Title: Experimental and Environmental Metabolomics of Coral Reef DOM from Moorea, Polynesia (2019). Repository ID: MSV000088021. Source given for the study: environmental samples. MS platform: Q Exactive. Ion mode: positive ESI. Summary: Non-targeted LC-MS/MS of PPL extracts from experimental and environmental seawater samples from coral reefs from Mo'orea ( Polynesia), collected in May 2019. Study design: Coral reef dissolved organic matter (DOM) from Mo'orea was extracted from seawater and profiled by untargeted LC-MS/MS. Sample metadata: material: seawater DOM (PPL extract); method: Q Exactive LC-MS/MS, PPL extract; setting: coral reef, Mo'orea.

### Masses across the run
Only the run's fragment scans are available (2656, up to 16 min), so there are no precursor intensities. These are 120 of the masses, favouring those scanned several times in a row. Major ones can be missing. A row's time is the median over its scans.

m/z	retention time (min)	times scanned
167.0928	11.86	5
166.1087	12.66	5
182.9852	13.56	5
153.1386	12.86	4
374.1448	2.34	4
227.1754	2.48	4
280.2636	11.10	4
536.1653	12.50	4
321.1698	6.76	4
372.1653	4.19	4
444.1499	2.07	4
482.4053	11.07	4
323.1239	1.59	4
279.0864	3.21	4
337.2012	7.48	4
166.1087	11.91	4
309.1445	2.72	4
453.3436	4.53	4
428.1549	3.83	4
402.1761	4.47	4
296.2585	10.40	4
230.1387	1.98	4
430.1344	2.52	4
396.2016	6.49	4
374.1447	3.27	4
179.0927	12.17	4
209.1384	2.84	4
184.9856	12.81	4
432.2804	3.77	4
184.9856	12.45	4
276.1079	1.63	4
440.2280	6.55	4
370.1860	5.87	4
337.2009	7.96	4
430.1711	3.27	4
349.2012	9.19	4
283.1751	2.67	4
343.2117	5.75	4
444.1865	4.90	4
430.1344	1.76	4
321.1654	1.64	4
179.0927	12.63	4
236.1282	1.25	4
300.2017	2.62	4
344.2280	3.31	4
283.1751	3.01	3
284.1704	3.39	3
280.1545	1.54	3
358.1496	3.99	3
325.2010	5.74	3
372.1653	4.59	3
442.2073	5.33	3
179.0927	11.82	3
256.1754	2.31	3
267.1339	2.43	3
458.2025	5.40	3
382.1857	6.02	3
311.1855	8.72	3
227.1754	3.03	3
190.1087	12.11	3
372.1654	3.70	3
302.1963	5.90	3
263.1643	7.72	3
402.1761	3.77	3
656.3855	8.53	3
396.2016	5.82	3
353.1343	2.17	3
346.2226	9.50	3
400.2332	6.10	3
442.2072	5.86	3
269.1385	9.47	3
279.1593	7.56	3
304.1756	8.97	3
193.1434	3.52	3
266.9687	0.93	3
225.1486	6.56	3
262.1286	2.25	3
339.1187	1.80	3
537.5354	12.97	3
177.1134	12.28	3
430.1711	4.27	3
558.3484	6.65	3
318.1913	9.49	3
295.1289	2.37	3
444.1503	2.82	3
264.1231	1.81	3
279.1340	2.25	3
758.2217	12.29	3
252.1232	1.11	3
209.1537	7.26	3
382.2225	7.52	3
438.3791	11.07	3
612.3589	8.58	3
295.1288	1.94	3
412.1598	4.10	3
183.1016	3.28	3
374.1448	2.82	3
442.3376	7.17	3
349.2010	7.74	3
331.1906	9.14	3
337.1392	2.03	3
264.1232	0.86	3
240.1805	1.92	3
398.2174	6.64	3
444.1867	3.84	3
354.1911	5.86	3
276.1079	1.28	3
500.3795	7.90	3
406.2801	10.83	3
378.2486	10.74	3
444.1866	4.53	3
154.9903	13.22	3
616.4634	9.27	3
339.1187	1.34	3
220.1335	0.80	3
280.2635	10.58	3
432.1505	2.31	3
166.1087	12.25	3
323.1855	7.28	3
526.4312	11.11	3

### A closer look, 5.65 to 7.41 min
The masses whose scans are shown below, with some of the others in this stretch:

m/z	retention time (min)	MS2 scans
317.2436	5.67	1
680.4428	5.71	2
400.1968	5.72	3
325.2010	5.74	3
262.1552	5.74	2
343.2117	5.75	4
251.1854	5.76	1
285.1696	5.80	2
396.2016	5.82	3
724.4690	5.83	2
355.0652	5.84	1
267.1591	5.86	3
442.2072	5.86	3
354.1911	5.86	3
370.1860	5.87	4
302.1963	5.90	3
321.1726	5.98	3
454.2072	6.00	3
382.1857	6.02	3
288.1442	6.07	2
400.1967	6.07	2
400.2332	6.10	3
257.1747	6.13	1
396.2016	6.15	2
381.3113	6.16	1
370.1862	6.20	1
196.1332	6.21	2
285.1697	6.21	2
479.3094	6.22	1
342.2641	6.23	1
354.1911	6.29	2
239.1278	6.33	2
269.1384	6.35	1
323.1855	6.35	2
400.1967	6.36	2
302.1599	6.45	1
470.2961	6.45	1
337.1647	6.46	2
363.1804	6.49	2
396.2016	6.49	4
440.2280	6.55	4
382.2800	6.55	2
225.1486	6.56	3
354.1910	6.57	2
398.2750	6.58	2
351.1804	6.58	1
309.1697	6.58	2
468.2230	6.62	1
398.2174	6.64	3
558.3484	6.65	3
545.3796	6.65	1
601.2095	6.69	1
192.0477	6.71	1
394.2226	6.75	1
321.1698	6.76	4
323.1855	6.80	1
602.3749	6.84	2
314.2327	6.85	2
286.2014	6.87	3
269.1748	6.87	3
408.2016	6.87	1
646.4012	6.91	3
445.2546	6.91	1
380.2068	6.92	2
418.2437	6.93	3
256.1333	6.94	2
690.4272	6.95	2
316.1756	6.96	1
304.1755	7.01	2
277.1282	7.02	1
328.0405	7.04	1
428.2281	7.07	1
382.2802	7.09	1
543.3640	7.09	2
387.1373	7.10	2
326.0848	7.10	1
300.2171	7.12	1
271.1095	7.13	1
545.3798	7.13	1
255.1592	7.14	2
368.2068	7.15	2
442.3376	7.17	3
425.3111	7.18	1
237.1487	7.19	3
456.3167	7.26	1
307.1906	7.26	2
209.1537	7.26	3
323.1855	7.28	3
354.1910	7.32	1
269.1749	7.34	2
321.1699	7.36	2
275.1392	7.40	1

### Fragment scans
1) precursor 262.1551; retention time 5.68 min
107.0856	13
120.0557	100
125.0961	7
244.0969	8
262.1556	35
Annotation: Best ion formula, uncertain: C14H20N3O2+. (p = 0.64).
Assigned peaks:
  m/z 262.1556 C14H20N3O2+ precursor
  m/z 125.0961 C8H13O+
  m/z 120.0557 C6H6N3+
  m/z 107.0856 C8H11+

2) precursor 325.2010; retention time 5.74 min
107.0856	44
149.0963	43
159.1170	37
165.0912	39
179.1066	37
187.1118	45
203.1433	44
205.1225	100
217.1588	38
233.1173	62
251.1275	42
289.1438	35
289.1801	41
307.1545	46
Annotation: C18H29O5+; most likely C18H28O5 as [M+H]+. No structure assigned. (p = 0.84).
Assigned peaks:
  m/z 289.1801 C18H25O3+
  m/z 251.1275 C14H19O4+
  m/z 217.1588 C15H21O+
  m/z 205.1225 C13H17O2+
  m/z 203.1433 C14H19O+
  m/z 179.1066 C11H15O2+
  m/z 165.0912 C10H13O2+
  m/z 159.1170 C12H15+
  m/z 149.0963 C10H13O+
  m/z 107.0856 C8H11+

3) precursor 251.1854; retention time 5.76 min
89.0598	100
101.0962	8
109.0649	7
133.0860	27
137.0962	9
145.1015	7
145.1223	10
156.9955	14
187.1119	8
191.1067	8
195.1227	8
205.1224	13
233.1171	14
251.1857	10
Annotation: Tentatively Tetraethyleneglycol monobutyl ether, CCCCOCCOCCOCCOCCO or a related isomer (C12H26O5, [M+H]+). (p = 0.57). Class: Organooxygen compounds.
Assigned peaks:
  m/z 251.1857 C12H27O5+ precursor
  m/z 195.1227 C8H19O5+
  m/z 145.1223 C8H17O2+
  m/z 137.0962 C9H13O+
  m/z 133.0860 C6H13O3+
  m/z 109.0649 C7H9O+
  m/z 101.0962 C6H13O+
  m/z 89.0598 C4H9O2+
Chance of each structure for C12H26O5 [M+H]+:
  Tetraethyleneglycol monobutyl ether, CCCCOCCOCCOCCOCCO: 41%
  none of these: 59%

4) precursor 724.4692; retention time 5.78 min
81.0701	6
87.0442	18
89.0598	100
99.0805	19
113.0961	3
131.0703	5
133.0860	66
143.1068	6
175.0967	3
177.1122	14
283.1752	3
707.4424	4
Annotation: Best ion formula, uncertain: C32H70NO16+. (p = 0.59).
Assigned peaks:
  m/z 707.4424 C32H67O16+
  m/z 177.1122 C8H17O4+
  m/z 143.1068 C8H15O2+
  m/z 133.0860 C6H13O3+
  m/z 131.0703 C6H11O3+
  m/z 99.0805 C6H11O+
  m/z 89.0598 C4H9O2+
  m/z 87.0442 C4H7O2+
  m/z 81.0701 C6H9+
Chance of each structure for C32H66O16 [M+NH4]+:
  OCCOCCOCCOCCOCCOCCOCCOCCCCOCCOCCOCCOCCOCCOCCOCCO (in silico): 11%
  CCOCCOCCOCCOCCOCCOCCOCCOCCOCCOCCOCCOCCOCCOCCOCCO: 4%
  none of these: 85%

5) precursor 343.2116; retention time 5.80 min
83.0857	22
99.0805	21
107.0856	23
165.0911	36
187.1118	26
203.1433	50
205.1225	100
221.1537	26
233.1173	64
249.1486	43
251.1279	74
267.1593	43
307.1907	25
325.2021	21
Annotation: Best ion formula, uncertain: C18H31O6+. (p = 0.81).
Assigned peaks:
  m/z 325.2021 C18H29O5+
  m/z 307.1907 C18H27O4+
  m/z 267.1593 C15H23O4+
  m/z 249.1486 C15H21O3+
  m/z 221.1537 C14H21O2+
  m/z 187.1118 C13H15O+
  m/z 165.0911 C10H13O2+
  m/z 107.0856 C8H11+
  m/z 99.0805 C6H11O+
  m/z 83.0857 C6H11+

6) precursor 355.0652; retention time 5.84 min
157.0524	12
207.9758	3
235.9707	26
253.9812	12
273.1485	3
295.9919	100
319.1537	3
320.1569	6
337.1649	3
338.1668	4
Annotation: Best ion formula, uncertain: C15H20BrN2O3+. (p = 0.51).
Assigned peaks:
  m/z 295.9919 C12H11BrNO3+
  m/z 253.9812 C10H9BrNO2+
  m/z 235.9707 C10H7BrNO+
  m/z 157.0524 C10H7NO+•

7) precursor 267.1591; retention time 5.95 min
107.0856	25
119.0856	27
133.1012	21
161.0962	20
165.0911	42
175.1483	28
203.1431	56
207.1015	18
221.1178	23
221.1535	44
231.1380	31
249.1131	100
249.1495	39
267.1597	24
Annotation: Ion formula C15H23O4+; adduct and structure open. (p = 1.00).
Assigned peaks:
  m/z 267.1597 C15H23O4+ precursor
  m/z 249.1495 C15H21O3+
  m/z 231.1380 C15H19O2+
  m/z 221.1535 C14H21O2+
  m/z 221.1178 C13H17O3+
  m/z 207.1015 C12H15O3+
  m/z 203.1431 C14H19O+
  m/z 175.1483 C13H19+
  m/z 165.0911 C10H13O2+
  m/z 161.0962 C11H13O+
  m/z 133.1012 C10H13+
  m/z 119.0856 C9H11+
  m/z 107.0856 C8H11+

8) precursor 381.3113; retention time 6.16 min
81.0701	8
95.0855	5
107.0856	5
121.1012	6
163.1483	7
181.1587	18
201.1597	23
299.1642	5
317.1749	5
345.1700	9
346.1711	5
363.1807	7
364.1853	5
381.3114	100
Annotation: Best ion formula, uncertain: C22H41N2O3+. (p = 0.58).
Assigned peaks:
  m/z 381.3114 C22H41N2O3+ precursor
  m/z 201.1597 C10H21N2O2+
  m/z 181.1587 C12H21O+
  m/z 163.1483 C12H19+
  m/z 121.1012 C9H13+
  m/z 107.0856 C8H11+
  m/z 95.0855 C7H11+
  m/z 81.0701 C6H9+

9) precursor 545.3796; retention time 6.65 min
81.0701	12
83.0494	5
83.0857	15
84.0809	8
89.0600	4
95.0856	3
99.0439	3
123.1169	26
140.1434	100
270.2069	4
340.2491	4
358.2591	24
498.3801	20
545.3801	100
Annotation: Tentatively CC1(C)CC(OC(=O)CCCCCCCCC(=O)OC2CC(C)(C)N(OO)C(C)(C)C2)CC(C)(C)N1OO or a related isomer (C28H52N2O8, [M+H]+). (p = 0.50).
Assigned peaks:
  m/z 545.3801 C28H53N2O8+ precursor
  m/z 358.2591 C19H36NO5+
  m/z 340.2491 C19H34NO4+
  m/z 140.1434 C9H18N+
  m/z 123.1169 C9H15+
  m/z 84.0809 C5H10N+
  m/z 83.0857 C6H11+
  m/z 83.0494 C5H7O+
  m/z 81.0701 C6H9+
Chance of each structure for C28H52N2O8 [M+H]+:
  CC1(C)CC(OC(=O)CCCCCCCCC(=O)OC2CC(C)(C)N(OO)C(C)(C)C2)CC(C)(C)N1OO: 14%
  CC1(C)CC(C(CCCCCCCC(=O)O)(C(=O)O)C2CC(C)(C)N(OO)C(C)(C)C2)CC(C)(C)N1OO: 4%
  none of these: 82%

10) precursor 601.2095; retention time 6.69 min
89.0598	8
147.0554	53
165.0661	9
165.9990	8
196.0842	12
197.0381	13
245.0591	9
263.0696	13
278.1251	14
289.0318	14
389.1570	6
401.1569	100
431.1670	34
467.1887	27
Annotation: Fragments with one fitting formula: 89.0598 C4H9O2+.

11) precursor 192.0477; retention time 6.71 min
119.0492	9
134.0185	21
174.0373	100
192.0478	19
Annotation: C10H10NOS+; most likely C10H9NOS as [M+H]+. No structure assigned. (p = 0.96).
Assigned peaks:
  m/z 192.0478 C10H10NOS+ precursor
  m/z 174.0373 C10H8NS+
  m/z 134.0185 C8H6S+•
  m/z 119.0492 C8H7O+

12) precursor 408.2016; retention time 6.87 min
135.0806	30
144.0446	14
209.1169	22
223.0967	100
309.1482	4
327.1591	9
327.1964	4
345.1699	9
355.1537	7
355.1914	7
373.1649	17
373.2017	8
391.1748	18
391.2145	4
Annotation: C21H30NO7+; most likely C21H26O7 as [M+NH4]+. No structure assigned. (p = 0.99).
Assigned peaks:
  m/z 391.1748 C21H27O7+
  m/z 373.1649 C21H25O6+
  m/z 355.1537 C21H23O5+
  m/z 345.1699 C20H25O5+
  m/z 327.1591 C20H23O4+
  m/z 223.0967 C12H15O4+
  m/z 209.1169 C12H17O3+
  m/z 135.0806 C9H11O+
Chance of each structure for C21H26O7 [M+NH4]+:
  CC(C)(c1ccc(OCC(O)CO)cc1)c1ccc(OCC(O)C(=O)O)cc1 (in silico): 10%
  none of these: 90%

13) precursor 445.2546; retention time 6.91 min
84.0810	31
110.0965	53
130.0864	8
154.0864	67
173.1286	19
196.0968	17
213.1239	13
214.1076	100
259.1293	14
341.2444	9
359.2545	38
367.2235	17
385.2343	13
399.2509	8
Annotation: C21H37N2O8+; most likely C21H36N2O8 as [M+H]+. No structure assigned. (p = 0.95).
Assigned peaks:
  m/z 385.2343 C19H33N2O6+
  m/z 367.2235 C19H31N2O5+
  m/z 359.2545 C18H35N2O5+
  m/z 341.2444 C18H33N2O4+
  m/z 259.1293 C11H19N2O5+
  m/z 214.1076 C10H16NO4+
  m/z 213.1239 C10H17N2O3+
  m/z 196.0968 C10H14NO3+
  m/z 173.1286 C8H17N2O2+
  m/z 154.0864 C8H12NO2+
  m/z 130.0864 C6H12NO2+
  m/z 110.0965 C7H12N+
  m/z 84.0810 C5H10N+

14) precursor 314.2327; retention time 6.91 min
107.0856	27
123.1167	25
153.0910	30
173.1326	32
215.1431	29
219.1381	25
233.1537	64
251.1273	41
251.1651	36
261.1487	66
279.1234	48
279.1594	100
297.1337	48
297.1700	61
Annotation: C17H32NO4+; most likely C17H28O4 as [M+NH4]+. No structure assigned. This scan alone may not settle the call. (p = 0.77).
Assigned peaks:
  m/z 251.1651 C15H23O3+
  m/z 233.1537 C15H21O2+
  m/z 219.1381 C14H19O2+
  m/z 215.1431 C15H19O+
  m/z 153.0910 C9H13O2+
  m/z 123.1167 C9H15+
  m/z 107.0856 C8H11+

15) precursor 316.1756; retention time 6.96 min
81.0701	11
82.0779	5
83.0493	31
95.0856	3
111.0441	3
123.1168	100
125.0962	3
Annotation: C15H26NO6+; most likely C15H22O6 as [M+NH4]+. No structure assigned. (p = 0.83).
Assigned peaks:
  m/z 123.1168 C9H15+
  m/z 83.0493 C5H7O+
  m/z 81.0701 C6H9+

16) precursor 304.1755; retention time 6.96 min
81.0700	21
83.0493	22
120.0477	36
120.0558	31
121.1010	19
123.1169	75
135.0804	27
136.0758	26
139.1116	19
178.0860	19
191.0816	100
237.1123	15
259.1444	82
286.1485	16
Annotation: Ion formula C14H26NO6+; adduct and structure open. This scan alone may not settle the call. (p = 0.95).
Assigned peaks:
  m/z 237.1123 C13H17O4+
  m/z 139.1116 C9H15O+
  m/z 135.0804 C9H11O+
  m/z 123.1169 C9H15+
  m/z 121.1010 C9H13+
  m/z 83.0493 C5H7O+
  m/z 81.0700 C6H9+

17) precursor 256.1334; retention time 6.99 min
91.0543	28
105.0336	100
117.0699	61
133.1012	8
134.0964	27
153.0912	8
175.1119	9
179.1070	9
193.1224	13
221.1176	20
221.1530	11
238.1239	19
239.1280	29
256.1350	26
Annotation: C16H18NO2+; most likely C16H17NO2 as [M+H]+. No structure assigned. (p = 1.00). Class: Benzene and substituted derivatives.
Assigned peaks:
  m/z 256.1350 C16H18NO2+ precursor
  m/z 179.1070 C11H15O2+
  m/z 175.1119 C12H15O+
  m/z 153.0912 C9H13O2+
  m/z 134.0964 C9H12N+
  m/z 133.1012 C10H13+
  m/z 117.0699 C9H9+
  m/z 105.0336 C7H5O+
  m/z 91.0543 C7H7+
Chance of each structure for C16H17NO2 [M+H]+:
  N-Benzoyl-L-phenylalaninol, O=C(NC(CO)Cc1ccccc1)c1ccccc1: 11%
  none of these: 89%

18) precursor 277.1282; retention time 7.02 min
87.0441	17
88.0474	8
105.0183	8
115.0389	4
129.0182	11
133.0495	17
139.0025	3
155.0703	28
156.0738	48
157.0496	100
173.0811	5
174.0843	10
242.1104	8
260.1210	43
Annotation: Tentatively Triethyl citrate, CCOC(=O)CC(O)(CC(=O)OCC)C(=O)OCC (C12H20O7, [M+H]+). This scan alone may not settle the call. (p = 0.58).
Assigned peaks:
  m/z 173.0811 C8H13O4+
  m/z 157.0496 C7H9O4+
  m/z 155.0703 C8H11O3+
  m/z 133.0495 C5H9O4+
  m/z 129.0182 C5H5O4+
  m/z 105.0183 C3H5O4+
  m/z 87.0441 C4H7O2+
Chance of each structure for C12H20O7 [M+H]+:
  Triethyl citrate, CCOC(=O)CC(O)(CC(=O)OCC)C(=O)OCC: 58%
  none of these: 42%

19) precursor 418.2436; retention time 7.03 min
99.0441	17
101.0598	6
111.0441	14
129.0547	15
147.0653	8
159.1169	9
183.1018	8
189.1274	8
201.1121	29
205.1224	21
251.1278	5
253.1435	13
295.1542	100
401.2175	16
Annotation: Ion formula C20H36NO8+; adduct and structure open. (p = 0.98).
Assigned peaks:
  m/z 401.2175 C20H33O8+
  m/z 253.1435 C14H21O4+
  m/z 205.1224 C13H17O2+
  m/z 201.1121 C10H17O4+
  m/z 189.1274 C13H17O+
  m/z 183.1018 C10H15O3+
  m/z 159.1169 C12H15+
  m/z 147.0653 C6H11O4+
  m/z 129.0547 C6H9O3+
  m/z 111.0441 C6H7O2+
  m/z 101.0598 C5H9O2+
  m/z 99.0441 C5H7O2+

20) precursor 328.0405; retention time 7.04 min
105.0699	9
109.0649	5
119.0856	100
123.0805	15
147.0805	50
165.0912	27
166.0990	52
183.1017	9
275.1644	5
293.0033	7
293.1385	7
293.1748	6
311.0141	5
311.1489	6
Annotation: Fragments with one fitting formula: 123.0805 C8H11O+, 119.0856 C9H11+, 109.0649 C7H9O+, 105.0699 C8H9+. Tentative formulas, best first: C14H15ClNO4S+, score 0.38.

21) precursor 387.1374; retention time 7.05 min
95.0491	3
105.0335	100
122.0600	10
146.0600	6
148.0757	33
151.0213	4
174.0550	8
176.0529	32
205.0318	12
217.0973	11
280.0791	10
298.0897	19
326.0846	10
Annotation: C20H23N2O4S+; most likely C20H22N2O4S as [M+H]+. No structure assigned. (p = 0.90).
Assigned peaks:
  m/z 326.0846 C18H16NO3S+
  m/z 298.0897 C17H16NO2S+
  m/z 280.0791 C17H14NOS+
  m/z 217.0973 C12H13N2O2+
  m/z 205.0318 C11H9O2S+
  m/z 176.0529 C10H10NS+
  m/z 174.0550 C10H8NO2+
  m/z 148.0757 C9H10NO+
  m/z 146.0600 C9H8NO+
  m/z 122.0600 C7H8NO+
  m/z 105.0335 C7H5O+

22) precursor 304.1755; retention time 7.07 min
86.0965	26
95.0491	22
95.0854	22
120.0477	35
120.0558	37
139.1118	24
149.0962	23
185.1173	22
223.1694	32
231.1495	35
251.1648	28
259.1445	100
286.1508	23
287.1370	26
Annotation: Ion formula C14H26NO6+; adduct and structure open. This scan alone may not settle the call. (p = 0.98).
Assigned peaks:
  m/z 185.1173 C10H17O3+
  m/z 149.0962 C10H13O+
  m/z 139.1118 C9H15O+
  m/z 95.0854 C7H11+
  m/z 95.0491 C6H7O+

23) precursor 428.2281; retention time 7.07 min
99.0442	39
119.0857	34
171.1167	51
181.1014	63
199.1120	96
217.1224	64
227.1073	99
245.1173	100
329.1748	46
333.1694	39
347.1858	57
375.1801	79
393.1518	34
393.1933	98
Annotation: C21H34NO8+; most likely C21H30O8 as [M+NH4]+. No structure assigned. (p = 0.98). Class: Prenol lipids.
Assigned peaks:
  m/z 375.1801 C21H27O6+
  m/z 347.1858 C20H27O5+
  m/z 333.1694 C19H25O5+
  m/z 329.1748 C20H25O4+
  m/z 227.1073 C15H15O2+
  m/z 217.1224 C14H17O2+
  m/z 199.1120 C14H15O+
  m/z 181.1014 C14H13+
  m/z 171.1167 C13H15+
  m/z 119.0857 C9H11+
  m/z 99.0442 C5H7O2+

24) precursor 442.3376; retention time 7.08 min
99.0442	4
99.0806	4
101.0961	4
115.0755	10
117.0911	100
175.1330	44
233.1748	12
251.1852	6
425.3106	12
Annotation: Likely PPG (7), CC(O)COC(C)COC(C)COC(C)COC(C)COC(C)COC(C)CO (C21H44O8, [M+NH4]+). (p = 0.74). Class: Organooxygen compounds.
Assigned peaks:
  m/z 425.3106 C21H45O8+
  m/z 251.1852 C12H27O5+
  m/z 233.1748 C12H25O4+
  m/z 175.1330 C9H19O3+
  m/z 117.0911 C6H13O2+
  m/z 115.0755 C6H11O2+
  m/z 99.0806 C6H11O+
  m/z 99.0442 C5H7O2+
Chance of each structure for C21H44O8 [M+NH4]+:
  PPG (7), CC(O)COC(C)COC(C)COC(C)COC(C)COC(C)COC(C)CO: 74%
  CC(O)COCC(C)OCC(C)OCC(C)OCC(C)OCC(C)OCC(C)O: 4%
  none of these: 22%

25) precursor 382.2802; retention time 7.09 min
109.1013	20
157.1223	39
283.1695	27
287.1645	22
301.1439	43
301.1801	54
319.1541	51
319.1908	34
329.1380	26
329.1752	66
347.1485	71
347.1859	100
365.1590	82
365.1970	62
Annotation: Best ion formula, uncertain: C18H40NO7+. Another ion of the same compound would help confirm this. Some main peaks are unassigned, so the spectrum may be mixed.

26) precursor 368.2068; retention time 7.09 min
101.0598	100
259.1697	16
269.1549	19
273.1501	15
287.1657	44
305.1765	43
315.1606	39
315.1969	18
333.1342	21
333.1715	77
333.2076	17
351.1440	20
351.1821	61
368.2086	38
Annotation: C19H30NO6+; most likely C19H26O6 as [M+NH4]+. No structure assigned.

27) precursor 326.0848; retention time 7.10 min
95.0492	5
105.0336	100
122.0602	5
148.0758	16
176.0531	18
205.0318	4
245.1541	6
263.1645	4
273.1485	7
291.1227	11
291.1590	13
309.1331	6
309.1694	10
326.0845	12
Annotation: Tentative formulas, best first: C18H16NO3S+, score 0.73; C12H17NNaO8+, score 0.09. Top candidate: [M+H]+ of C18H15NO3S. If C18H16NO3S+: fragment formulas: 205.0318 C11H9O2S+, 176.0531 C10H10NS+, 148.0758 C9H10NO+, 122.0602 C7H8NO+, 105.0336 C7H5O+, 95.0492 C6H7O+.

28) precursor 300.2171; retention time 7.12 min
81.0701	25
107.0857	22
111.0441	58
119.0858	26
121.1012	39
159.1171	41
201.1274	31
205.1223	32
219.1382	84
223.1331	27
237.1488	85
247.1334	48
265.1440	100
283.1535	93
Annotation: C16H30NO4+; most likely C16H26O4 as [M+NH4]+. No structure assigned. (p = 0.84).
Assigned peaks:
  m/z 237.1488 C14H21O3+
  m/z 223.1331 C13H19O3+
  m/z 219.1382 C14H19O2+
  m/z 205.1223 C13H17O2+
  m/z 201.1274 C14H17O+
  m/z 159.1171 C12H15+
  m/z 121.1012 C9H13+
  m/z 119.0858 C9H11+
  m/z 111.0441 C6H7O2+
  m/z 107.0857 C8H11+
  m/z 81.0701 C6H9+

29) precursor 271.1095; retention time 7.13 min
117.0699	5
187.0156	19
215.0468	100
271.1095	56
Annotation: C13H20O4P+; most likely C13H19O4P as [M+H]+. No structure assigned. (p = 0.86).
Assigned peaks:
  m/z 271.1095 C13H20O4P+ precursor
  m/z 215.0468 C9H12O4P+
  m/z 187.0156 C7H8O4P+
  m/z 117.0699 C9H9+

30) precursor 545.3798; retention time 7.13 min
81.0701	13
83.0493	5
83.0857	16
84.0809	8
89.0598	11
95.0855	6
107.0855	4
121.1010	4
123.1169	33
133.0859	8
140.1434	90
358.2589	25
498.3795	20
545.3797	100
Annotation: Tentatively CC1(C)CC(OC(=O)CCCCCCCCC(=O)OC2CC(C)(C)N(OO)C(C)(C)C2)CC(C)(C)N1OO or a related isomer (C28H52N2O8, [M+H]+). (p = 0.50).
Assigned peaks:
  m/z 545.3797 C28H53N2O8+ precursor
  m/z 358.2589 C19H36NO5+
  m/z 140.1434 C9H18N+
  m/z 123.1169 C9H15+
  m/z 121.1010 C9H13+
  m/z 107.0855 C8H11+
  m/z 95.0855 C7H11+
  m/z 84.0809 C5H10N+
  m/z 83.0857 C6H11+
  m/z 83.0493 C5H7O+
  m/z 81.0701 C6H9+
Chance of each structure for C28H52N2O8 [M+H]+:
  CC1(C)CC(OC(=O)CCCCCCCCC(=O)OC2CC(C)(C)N(OO)C(C)(C)C2)CC(C)(C)N1OO: 14%
  CC1(C)CC(C(CCCCCCCC(=O)O)(C(=O)O)C2CC(C)(C)N(OO)C(C)(C)C2)CC(C)(C)N1OO: 4%
  none of these: 82%

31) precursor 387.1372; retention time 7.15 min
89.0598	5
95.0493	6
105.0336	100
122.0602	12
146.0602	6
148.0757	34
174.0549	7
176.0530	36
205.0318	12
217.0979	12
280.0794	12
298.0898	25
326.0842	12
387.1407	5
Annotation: C20H23N2O4S+; most likely C20H22N2O4S as [M+H]+. No structure assigned. (p = 0.87).
Assigned peaks:
  m/z 387.1407 C20H23N2O4S+ precursor
  m/z 326.0842 C18H16NO3S+
  m/z 298.0898 C17H16NO2S+
  m/z 280.0794 C17H14NOS+
  m/z 217.0979 C12H13N2O2+
  m/z 205.0318 C11H9O2S+
  m/z 176.0530 C10H10NS+
  m/z 174.0549 C10H8NO2+
  m/z 148.0757 C9H10NO+
  m/z 146.0602 C9H8NO+
  m/z 122.0602 C7H8NO+
  m/z 105.0336 C7H5O+
  m/z 95.0493 C6H7O+

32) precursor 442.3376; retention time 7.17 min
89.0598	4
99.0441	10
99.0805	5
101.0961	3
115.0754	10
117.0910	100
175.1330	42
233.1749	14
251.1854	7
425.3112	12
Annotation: Likely PPG (7), CC(O)COC(C)COC(C)COC(C)COC(C)COC(C)COC(C)CO (C21H44O8, [M+NH4]+). (p = 0.76). Class: Organooxygen compounds.
Assigned peaks:
  m/z 425.3112 C21H45O8+
  m/z 251.1854 C12H27O5+
  m/z 233.1749 C12H25O4+
  m/z 175.1330 C9H19O3+
  m/z 117.0910 C6H13O2+
  m/z 115.0754 C6H11O2+
  m/z 99.0805 C6H11O+
  m/z 99.0441 C5H7O2+
  m/z 89.0598 C4H9O2+ (*COC(C)CO)
Chance of each structure for C21H44O8 [M+NH4]+:
  PPG (7), CC(O)COC(C)COC(C)COC(C)COC(C)COC(C)COC(C)CO: 76%
  CC(O)COCC(C)OCC(C)OCC(C)OCC(C)OCC(C)OCC(C)O: 4%
  none of these: 20%

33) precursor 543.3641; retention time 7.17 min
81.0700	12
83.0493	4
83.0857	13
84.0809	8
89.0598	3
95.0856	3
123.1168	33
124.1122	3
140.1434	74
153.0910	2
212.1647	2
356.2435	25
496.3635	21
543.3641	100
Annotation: Ion formula C28H51N2O8+; adduct and structure open. (p = 0.93).
Assigned peaks:
  m/z 543.3641 C28H51N2O8+ precursor
  m/z 356.2435 C19H34NO5+
  m/z 140.1434 C9H18N+
  m/z 123.1168 C9H15+
  m/z 84.0809 C5H10N+
  m/z 83.0857 C6H11+
  m/z 83.0493 C5H7O+
  m/z 81.0700 C6H9+

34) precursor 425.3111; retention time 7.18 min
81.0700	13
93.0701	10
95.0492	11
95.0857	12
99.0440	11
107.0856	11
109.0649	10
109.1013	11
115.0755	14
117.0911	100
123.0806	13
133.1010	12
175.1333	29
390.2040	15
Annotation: Comes out with scan 24, and the two masses fit one molecule, C21H44O8, as [M+NH4]+ there and [M+H]+ here. [M+H]+ of C21H44O8; probably PPG (7), CC(O)COC(C)COC(C)COC(C)COC(C)COC(C)COC(C)CO or a near isomer. (p = 0.78). Class: Organooxygen compounds.
Assigned peaks:
  m/z 175.1333 C9H19O3+
  m/z 133.1010 C10H13+
  m/z 123.0806 C8H11O+
  m/z 117.0911 C6H13O2+
  m/z 115.0755 C6H11O2+
  m/z 109.1013 C8H13+
  m/z 109.0649 C7H9O+
  m/z 107.0856 C8H11+
  m/z 99.0440 C5H7O2+
  m/z 95.0857 C7H11+
  m/z 95.0492 C6H7O+
  m/z 93.0701 C7H9+
  m/z 81.0700 C6H9+
Chance of each structure for C21H44O8 [M+H]+:
  PPG (7), CC(O)COC(C)COC(C)COC(C)COC(C)COC(C)COC(C)CO: 29%
  CC(O)COCC(C)OCC(C)OCC(C)OCC(C)OCC(C)OCC(C)O: 5%
  OCCCOCCCOCCCOCCCOCCCOCCCOCCCO: 4%
  none of these: 62%

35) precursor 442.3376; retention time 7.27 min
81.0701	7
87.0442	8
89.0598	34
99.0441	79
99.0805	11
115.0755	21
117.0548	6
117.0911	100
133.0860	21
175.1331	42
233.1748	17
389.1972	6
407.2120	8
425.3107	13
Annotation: Tentatively PPG (7), CC(O)COC(C)COC(C)COC(C)COC(C)COC(C)COC(C)CO or a related isomer (C21H44O8, [M+NH4]+). (p = 0.56).
Assigned peaks:
  m/z 425.3107 C21H45O8+
  m/z 233.1748 C12H25O4+
  m/z 175.1331 C9H19O3+
  m/z 133.0860 C6H13O3+
  m/z 117.0911 C6H13O2+
  m/z 117.0548 C5H9O3+
  m/z 115.0755 C6H11O2+
  m/z 99.0805 C6H11O+
  m/z 99.0441 C5H7O2+
  m/z 89.0598 C4H9O2+
  m/z 87.0442 C4H7O2+
  m/z 81.0701 C6H9+

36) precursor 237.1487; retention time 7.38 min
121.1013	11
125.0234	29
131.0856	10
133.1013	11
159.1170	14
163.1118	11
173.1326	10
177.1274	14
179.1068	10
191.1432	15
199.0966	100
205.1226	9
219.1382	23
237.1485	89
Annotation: Ion formula C14H21O3+; adduct and structure open. (p = 1.00).
Assigned peaks:
  m/z 237.1485 C14H21O3+ precursor
  m/z 219.1382 C14H19O2+
  m/z 205.1226 C13H17O2+
  m/z 191.1432 C13H19O+
  m/z 179.1068 C11H15O2+
  m/z 177.1274 C12H17O+
  m/z 173.1326 C13H17+
  m/z 163.1118 C11H15O+
  m/z 159.1170 C12H15+
  m/z 133.1013 C10H13+
  m/z 131.0856 C10H11+
  m/z 125.0234 C6H5O3+
  m/z 121.1013 C9H13+

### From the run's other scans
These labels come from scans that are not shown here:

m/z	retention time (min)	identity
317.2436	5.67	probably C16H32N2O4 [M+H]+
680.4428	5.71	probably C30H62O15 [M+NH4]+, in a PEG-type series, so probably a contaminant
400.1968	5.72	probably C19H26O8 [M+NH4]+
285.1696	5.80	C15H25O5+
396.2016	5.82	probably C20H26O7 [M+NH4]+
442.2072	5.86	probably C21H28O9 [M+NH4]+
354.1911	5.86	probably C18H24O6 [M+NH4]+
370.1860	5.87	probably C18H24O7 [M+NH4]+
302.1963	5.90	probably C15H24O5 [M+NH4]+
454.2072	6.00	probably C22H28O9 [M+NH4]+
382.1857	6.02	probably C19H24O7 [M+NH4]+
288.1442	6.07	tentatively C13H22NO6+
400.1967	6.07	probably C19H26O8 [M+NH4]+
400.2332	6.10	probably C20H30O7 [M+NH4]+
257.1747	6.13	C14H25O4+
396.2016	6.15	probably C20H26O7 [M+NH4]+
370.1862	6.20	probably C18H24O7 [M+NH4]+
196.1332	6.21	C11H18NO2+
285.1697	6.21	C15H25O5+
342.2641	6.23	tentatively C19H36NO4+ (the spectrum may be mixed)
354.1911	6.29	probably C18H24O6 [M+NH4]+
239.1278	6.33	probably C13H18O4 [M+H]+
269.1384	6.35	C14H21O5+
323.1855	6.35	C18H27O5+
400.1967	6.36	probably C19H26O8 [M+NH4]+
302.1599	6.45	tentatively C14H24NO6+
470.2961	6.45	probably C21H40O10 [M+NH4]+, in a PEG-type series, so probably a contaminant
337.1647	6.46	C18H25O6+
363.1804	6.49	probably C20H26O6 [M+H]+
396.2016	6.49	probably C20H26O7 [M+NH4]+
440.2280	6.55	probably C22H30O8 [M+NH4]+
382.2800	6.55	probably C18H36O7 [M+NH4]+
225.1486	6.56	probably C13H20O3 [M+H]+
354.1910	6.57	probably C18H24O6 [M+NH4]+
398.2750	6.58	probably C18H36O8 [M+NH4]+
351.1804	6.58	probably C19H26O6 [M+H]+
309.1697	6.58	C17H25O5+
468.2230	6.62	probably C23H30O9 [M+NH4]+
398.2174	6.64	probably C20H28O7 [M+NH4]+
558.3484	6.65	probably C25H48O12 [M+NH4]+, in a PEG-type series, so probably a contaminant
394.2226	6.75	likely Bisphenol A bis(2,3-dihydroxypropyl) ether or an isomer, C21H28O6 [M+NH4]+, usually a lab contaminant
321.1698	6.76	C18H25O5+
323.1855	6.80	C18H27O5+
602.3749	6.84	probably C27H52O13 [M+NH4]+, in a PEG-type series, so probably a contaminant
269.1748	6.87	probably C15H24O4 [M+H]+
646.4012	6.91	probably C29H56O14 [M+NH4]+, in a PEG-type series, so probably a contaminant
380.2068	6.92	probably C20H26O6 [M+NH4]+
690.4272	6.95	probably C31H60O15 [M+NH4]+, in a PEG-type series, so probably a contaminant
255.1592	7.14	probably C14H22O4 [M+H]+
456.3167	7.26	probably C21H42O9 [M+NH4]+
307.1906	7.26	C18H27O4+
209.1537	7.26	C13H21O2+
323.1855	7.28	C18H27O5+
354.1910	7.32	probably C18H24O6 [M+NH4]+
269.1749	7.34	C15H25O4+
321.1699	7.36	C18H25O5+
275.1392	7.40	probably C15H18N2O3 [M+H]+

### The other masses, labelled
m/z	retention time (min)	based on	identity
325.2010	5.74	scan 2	probably C18H28O5 [M+H]+
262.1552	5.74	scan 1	tentatively C14H20N3O2+
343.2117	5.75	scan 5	tentatively C18H31O6+
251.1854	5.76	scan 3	tentatively Tetraethyleneglycol monobutyl ether or an isomer, C12H26O5 [M+H]+, usually a lab contaminant
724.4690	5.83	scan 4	tentatively C32H70NO16+, in a PEG-type series, so probably a contaminant
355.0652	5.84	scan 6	tentatively C15H20BrN2O3+
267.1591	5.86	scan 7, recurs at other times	C15H23O4+ (perhaps background, or a peak's tail)
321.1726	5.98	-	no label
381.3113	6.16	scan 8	tentatively C22H41N2O3+
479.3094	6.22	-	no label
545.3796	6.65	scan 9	tentatively CC1(C)CC(OC(=O)CCCCCCCCC(=O)OC2CC(C)(C)N(OO)C(C)(C)C2)CC(C)(C)N1OO or an isomer, C28H52N2O8 [M+H]+
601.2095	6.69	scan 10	no label
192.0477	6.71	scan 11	probably C10H9NOS [M+H]+
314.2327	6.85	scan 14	probably C17H28O4 [M+NH4]+
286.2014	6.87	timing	probably [M+NH4]+ of the molecule that gives 269.1748 (C15H24O4)
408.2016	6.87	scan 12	probably C21H26O7 [M+NH4]+
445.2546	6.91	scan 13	probably C21H36N2O8 [M+H]+
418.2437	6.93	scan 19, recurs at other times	C20H36NO8+ (perhaps background, or a peak's tail)
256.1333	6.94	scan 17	probably C16H17NO2 [M+H]+
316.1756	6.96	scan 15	probably C15H22O6 [M+NH4]+
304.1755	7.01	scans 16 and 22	probably C14H26NO6+
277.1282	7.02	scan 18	tentatively Triethyl citrate, C12H20O7 [M+H]+, usually a lab contaminant
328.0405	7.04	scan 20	no label
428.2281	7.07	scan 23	probably C21H30O8 [M+NH4]+
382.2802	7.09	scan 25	tentatively C18H40NO7+ (the spectrum may be mixed)
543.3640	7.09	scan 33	C28H51N2O8+
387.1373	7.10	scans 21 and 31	probably C20H22N2O4S [M+H]+
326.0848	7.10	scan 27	no label
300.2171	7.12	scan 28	probably C16H26O4 [M+NH4]+
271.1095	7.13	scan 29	probably C13H19O4P [M+H]+
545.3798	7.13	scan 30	tentatively CC1(C)CC(OC(=O)CCCCCCCCC(=O)OC2CC(C)(C)N(OO)C(C)(C)C2)CC(C)(C)N1OO or an isomer, C28H52N2O8 [M+H]+
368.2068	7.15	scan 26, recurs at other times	probably C19H26O6 [M+NH4]+ (perhaps background, or a peak's tail)
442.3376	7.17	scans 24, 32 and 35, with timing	probably [M+NH4]+ of the molecule that gives 425.3111 (likely PPG (7) or an isomer), usually a lab contaminant
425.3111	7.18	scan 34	likely PPG (7) or an isomer, C21H44O8 [M+H]+, usually a lab contaminant
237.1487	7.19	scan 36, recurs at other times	C14H21O3+ (perhaps background, or a peak's tail)

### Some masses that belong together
- At 6.87 min, 2 masses probably come from one molecule, C15H24O4: 269.1748 [M+H]+ and 286.2014 [M+NH4]+.
- At 7.18 min, 2 masses probably come from one molecule, likely PPG (7) or an isomer (C21H44O8), usually a lab contaminant: 425.3111 [M+H]+ and 442.3376 [M+NH4]+.